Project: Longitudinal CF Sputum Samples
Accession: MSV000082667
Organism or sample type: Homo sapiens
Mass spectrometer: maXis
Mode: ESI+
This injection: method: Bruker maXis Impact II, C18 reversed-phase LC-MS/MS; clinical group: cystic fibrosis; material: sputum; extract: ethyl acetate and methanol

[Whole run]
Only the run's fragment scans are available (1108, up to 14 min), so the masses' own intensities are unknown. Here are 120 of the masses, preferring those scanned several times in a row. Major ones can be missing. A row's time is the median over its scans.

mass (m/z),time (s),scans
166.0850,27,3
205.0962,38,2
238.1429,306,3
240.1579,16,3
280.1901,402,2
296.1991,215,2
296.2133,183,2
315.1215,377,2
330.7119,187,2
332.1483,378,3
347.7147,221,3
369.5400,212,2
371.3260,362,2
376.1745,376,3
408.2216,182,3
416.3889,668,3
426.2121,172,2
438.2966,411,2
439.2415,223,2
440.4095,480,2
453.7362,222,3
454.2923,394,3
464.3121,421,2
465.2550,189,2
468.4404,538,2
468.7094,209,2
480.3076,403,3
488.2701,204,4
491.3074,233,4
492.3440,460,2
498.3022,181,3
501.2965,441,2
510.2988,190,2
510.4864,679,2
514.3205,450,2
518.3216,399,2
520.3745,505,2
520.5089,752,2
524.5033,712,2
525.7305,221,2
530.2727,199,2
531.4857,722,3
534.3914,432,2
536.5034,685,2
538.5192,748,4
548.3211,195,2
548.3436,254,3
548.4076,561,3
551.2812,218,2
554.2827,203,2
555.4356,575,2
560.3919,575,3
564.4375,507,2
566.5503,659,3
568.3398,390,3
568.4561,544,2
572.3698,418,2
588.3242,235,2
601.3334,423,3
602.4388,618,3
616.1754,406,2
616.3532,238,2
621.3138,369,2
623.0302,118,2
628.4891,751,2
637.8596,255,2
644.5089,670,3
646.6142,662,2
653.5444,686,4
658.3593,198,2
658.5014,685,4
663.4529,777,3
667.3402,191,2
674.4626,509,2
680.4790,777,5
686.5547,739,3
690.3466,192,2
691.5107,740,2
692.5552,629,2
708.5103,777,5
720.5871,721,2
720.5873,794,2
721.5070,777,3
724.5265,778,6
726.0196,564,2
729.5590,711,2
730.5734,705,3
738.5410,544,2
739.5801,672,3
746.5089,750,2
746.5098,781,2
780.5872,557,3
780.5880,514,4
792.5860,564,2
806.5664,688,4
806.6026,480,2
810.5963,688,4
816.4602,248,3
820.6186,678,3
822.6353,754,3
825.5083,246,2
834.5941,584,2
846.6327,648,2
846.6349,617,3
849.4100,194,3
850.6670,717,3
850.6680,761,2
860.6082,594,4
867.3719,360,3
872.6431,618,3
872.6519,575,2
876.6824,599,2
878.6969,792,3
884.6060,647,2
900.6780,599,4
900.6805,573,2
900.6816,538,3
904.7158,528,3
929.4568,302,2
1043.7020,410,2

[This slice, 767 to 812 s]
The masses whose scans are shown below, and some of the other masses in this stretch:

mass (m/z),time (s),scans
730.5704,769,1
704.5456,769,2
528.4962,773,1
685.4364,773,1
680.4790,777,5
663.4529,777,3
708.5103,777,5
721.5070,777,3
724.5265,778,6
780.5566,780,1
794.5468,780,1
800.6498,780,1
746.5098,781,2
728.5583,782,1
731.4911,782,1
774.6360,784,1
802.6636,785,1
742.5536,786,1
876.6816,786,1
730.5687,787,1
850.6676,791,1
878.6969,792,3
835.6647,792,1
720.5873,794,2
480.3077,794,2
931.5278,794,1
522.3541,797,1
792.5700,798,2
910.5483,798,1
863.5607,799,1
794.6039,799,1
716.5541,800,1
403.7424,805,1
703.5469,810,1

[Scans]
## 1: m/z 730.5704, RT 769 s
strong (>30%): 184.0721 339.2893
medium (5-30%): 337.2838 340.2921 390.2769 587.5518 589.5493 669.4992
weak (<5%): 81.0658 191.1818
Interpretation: Ion formula probably C41H81NO7P+. A better scan would help confirm this.
Peak formulas, by exact mass: m/z 337.2838 C18H42O3P+; m/z 339.2893 C24H37N+•; m/z 390.2769 C27H36NO+; m/z 589.5493 C39H73O3+ loss of C2H8NO4P

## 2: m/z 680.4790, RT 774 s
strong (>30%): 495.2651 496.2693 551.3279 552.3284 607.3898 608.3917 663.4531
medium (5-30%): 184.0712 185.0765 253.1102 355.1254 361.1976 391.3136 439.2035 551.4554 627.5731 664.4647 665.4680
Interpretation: Ion formula probably C42H67NO4P+. Likely class: Organic phosphoric acids and derivatives. A better scan would help confirm this.
Peak formulas, by exact mass: m/z 495.2651 C30H40O4P+ loss of C12H27N; m/z 496.2693 C30H41O4P+•; m/z 607.3898 C38H56O4P+ loss of C4H11N

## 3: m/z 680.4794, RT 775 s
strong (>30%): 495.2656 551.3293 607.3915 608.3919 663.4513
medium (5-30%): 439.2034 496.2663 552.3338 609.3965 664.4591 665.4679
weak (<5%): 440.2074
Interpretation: Ion formula probably C42H67NO4P+.

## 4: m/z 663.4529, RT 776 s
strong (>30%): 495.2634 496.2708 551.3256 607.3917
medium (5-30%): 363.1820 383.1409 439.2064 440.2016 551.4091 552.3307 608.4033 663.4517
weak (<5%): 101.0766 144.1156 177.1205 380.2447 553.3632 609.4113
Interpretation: Tentatively Tris(2,4-di-tert-butylphenyl)phosphate, CC(C)(C)c1ccc(OP(=O)(Oc2ccc(C(C)(C)C)cc2C(C)(C)C)Oc2ccc(C(C)(C)C)cc2C(C)(C)C)c(C(C)(C)C)c1 (C42H63O4P, [M+H]+). Likely class: Organic phosphoric acids and derivatives.
Peak formulas, by exact mass: m/z 495.2634 C30H40O4P+ loss of C12H24; m/z 496.2708 C30H41O4P+•; m/z 551.3256 C34H48O4P+ loss of C8H16; m/z 663.4517 precursor
Candidates for C42H63O4P [M+H]+, with the chance of each: Tris(2,4-di-tert-butylphenyl)phosphate, CC(C)(C)c1ccc(OP(=O)(Oc2ccc(C(C)(C)C)cc2C(C)(C)C)Oc2ccc(C(C)(C)C)cc2C(C)(C)C)c(C(C)(C)C)c1: 0.60; other: 0.40

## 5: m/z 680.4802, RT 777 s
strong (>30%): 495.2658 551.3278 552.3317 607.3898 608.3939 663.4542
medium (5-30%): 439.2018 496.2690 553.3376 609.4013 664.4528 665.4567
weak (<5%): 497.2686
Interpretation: Appears at about the same time as scan 4, and the two masses fit one molecule, C42H63O4P, as [M+H]+ there and [M+NH4]+ here. Tentatively Tris(2,4-di-tert-butylphenyl)phosphate, CC(C)(C)c1ccc(OP(=O)(Oc2ccc(C(C)(C)C)cc2C(C)(C)C)Oc2ccc(C(C)(C)C)cc2C(C)(C)C)c(C(C)(C)C)c1 (C42H63O4P, [M+NH4]+). Likely class: Organic phosphoric acids and derivatives.
Peak formulas, by exact mass: m/z 439.2018 C26H32O4P+; m/z 551.3278 C34H48O4P+ loss of C8H19N; m/z 607.3898 C38H56O4P+ loss of C4H11N; m/z 609.4013 C38H58O4P+ loss of C4H9N
Candidates for C42H63O4P [M+NH4]+, with the chance of each: Tris(2,4-di-tert-butylphenyl)phosphate, CC(C)(C)c1ccc(OP(=O)(Oc2ccc(C(C)(C)C)cc2C(C)(C)C)Oc2ccc(C(C)(C)C)cc2C(C)(C)C)c(C(C)(C)C)c1: 0.63; other: 0.37

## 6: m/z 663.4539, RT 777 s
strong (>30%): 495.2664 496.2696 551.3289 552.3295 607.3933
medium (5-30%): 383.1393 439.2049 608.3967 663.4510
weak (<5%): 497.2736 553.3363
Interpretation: Ion formula C42H64O4P+; adduct and structure open. A better scan would help confirm this.

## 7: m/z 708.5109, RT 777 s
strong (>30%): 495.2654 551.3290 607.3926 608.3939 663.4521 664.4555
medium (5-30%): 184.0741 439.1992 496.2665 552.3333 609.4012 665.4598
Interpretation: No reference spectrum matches. Candidate ion formulas, none certain: C51H66NO+, score 0.08. Precursor loses C2H7N to 663.4521.

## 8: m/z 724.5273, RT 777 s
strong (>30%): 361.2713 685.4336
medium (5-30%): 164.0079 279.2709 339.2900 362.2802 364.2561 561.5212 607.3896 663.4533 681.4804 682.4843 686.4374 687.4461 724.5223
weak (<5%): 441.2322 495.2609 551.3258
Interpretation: Ion formula probably C41H75NO7P+. A better scan would help confirm this. Much of the strong signal is not assigned to this ion.

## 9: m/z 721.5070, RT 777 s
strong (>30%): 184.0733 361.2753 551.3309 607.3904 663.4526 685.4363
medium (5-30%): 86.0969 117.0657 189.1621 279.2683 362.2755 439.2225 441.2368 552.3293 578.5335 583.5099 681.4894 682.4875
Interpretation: Ion formula probably C44H70N2O4P+. Another ion of the same compound would help confirm this.
Peak formulas, by exact mass: m/z 189.1621 C14H21+; m/z 439.2225 C26H34NO3P+•; m/z 552.3293 C34H49O4P+•; m/z 663.4526 C42H64O4P+ loss of C2H6N2; m/z 682.4875 C42H69NO4P+ loss of C2HN

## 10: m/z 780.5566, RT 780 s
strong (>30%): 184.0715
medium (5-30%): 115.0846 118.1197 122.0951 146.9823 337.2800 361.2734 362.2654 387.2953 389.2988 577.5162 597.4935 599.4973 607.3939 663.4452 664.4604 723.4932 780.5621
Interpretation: Tentatively the lipid PC 36:5 (C44H78NO8P, [M+H]+). A better scan would help confirm this.
Peak formulas, by exact mass: m/z 122.0951 C8H12N+; m/z 146.9823 C4H4O4P+; m/z 362.2654 C22H36NO3+; m/z 577.5162 C37H69O4+; m/z 597.4935 C36H70O4P+ loss of C8H9NO4; m/z 599.4973 C39H67O4+ loss of C5H12NO4P; m/z 607.3939 C34H58NO6P+•; m/z 663.4452 C42H64O4P+; m/z 723.4932 C41H72O8P+ loss of C3H7N

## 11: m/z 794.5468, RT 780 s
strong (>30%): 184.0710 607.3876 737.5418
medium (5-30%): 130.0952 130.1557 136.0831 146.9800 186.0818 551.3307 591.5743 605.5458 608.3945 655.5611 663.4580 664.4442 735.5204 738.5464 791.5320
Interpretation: Ion formula probably C43H82KNO7P+. Another ion of the same compound would help confirm this.
Peak formulas, by exact mass: m/z 605.5458 C39H73O4+ loss of C4H9KNO3P; m/z 607.3876 C33H61KO5P+ loss of C10H21NO2; m/z 664.4442 C36H68KNO5P+ loss of C7H14O2; m/z 737.5418 C43H78O7P+

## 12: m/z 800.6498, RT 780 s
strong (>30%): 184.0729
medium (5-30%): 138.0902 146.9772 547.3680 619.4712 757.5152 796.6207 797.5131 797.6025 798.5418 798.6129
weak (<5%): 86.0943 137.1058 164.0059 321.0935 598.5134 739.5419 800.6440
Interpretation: Likely the lipid PC O-38:2 (C46H90NO7P, [M+H]+).
Peak formulas, by exact mass: m/z 138.0902 C8H12NO+; m/z 800.6440 precursor

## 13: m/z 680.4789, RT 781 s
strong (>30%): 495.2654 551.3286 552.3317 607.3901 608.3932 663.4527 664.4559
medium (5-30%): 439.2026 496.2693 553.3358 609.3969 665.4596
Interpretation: Comes out with scan 4, and together they fit one molecule, C42H63O4P, as [M+H]+ there and [M+NH4]+ here. That would make the ion C42H67NO4P+.
Peak formulas, by exact mass: m/z 439.2026 C26H32O4P+; m/z 607.3901 C38H56O4P+ loss of C4H11N; m/z 663.4527 C42H64O4P+ loss of NH3

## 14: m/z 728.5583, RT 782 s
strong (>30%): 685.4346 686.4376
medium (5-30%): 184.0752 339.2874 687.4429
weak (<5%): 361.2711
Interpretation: Ion formula probably C41H79NO7P+. Much of the strong signal is not assigned to this ion.

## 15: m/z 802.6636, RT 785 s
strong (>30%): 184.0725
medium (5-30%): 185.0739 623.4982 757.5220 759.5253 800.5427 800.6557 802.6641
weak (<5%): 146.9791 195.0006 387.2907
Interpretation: Tentatively the lipid PC O-38:1 (C46H92NO7P, [M+H]+).
Peak formulas, by exact mass: m/z 623.4982 C34H72O7P+ loss of C12H21N; m/z 802.6641 precursor

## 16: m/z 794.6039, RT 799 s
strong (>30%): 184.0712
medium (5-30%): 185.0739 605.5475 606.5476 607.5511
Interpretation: Tentatively the lipid PC O-38:5 (C46H84NO7P, [M+H]+). A better scan would help confirm this.
Peak formulas, by exact mass: m/z 605.5475 C39H73O4+ loss of C7H12NO3P

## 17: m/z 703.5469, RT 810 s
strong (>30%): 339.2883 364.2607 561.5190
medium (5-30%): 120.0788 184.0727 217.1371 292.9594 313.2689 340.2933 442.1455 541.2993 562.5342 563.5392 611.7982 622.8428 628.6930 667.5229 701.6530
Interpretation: Ion formula probably C39H77NO7P+. What was isolated is the M+1 isotope of that ion.

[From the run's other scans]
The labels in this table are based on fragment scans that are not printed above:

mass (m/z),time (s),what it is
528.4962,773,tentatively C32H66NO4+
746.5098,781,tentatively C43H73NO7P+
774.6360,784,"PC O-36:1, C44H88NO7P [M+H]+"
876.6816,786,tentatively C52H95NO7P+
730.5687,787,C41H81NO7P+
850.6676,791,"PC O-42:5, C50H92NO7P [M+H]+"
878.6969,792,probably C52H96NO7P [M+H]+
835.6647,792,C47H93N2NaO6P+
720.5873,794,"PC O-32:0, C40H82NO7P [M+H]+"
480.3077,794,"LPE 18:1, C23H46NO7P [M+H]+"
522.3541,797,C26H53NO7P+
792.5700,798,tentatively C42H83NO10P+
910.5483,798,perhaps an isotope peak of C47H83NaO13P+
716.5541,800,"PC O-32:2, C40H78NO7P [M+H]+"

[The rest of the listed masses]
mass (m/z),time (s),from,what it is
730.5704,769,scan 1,tentatively C41H81NO7P+
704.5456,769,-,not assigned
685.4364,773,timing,"probably [M+Na]+ of the molecule that gives 663.4529 (tentatively Tris(2,4-di-tert-butylphenyl)phosphate), usually a lab contaminant"
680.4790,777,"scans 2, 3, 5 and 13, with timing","probably [M+NH4]+ of the molecule that gives 663.4529 (tentatively Tris(2,4-di-tert-butylphenyl)phosphate), usually a lab contaminant"
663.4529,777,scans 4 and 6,"tentatively Tris(2,4-di-tert-butylphenyl)phosphate, C42H63O4P [M+H]+, usually a lab contaminant"
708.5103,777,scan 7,not assigned
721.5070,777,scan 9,tentatively C44H70N2O4P+
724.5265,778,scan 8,tentatively C41H75NO7P+ (the spectrum may be mixed)
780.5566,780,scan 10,"tentatively PC 36:5, C44H78NO8P [M+H]+"
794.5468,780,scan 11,tentatively C43H82KNO7P+
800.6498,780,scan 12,"likely PC O-38:2, C46H90NO7P [M+H]+"
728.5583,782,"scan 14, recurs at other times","tentatively C41H79NO7P+ (the spectrum may be mixed) (perhaps background, or a peak's tail)"
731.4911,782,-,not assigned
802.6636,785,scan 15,"tentatively PC O-38:1, C46H92NO7P [M+H]+"
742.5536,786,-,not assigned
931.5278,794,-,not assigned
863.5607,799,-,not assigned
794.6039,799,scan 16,"tentatively PC O-38:5, C46H84NO7P [M+H]+"
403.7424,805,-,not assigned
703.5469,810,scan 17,perhaps an isotope peak of C39H77NO7P+

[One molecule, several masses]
- At 777 s, 3 masses probably come from one molecule, tentatively Tris(2,4-di-tert-butylphenyl)phosphate (C42H63O4P), usually a lab contaminant: 663.4529 [M+H]+, 685.4364 [M+Na]+ and 680.4790 [M+NH4]+.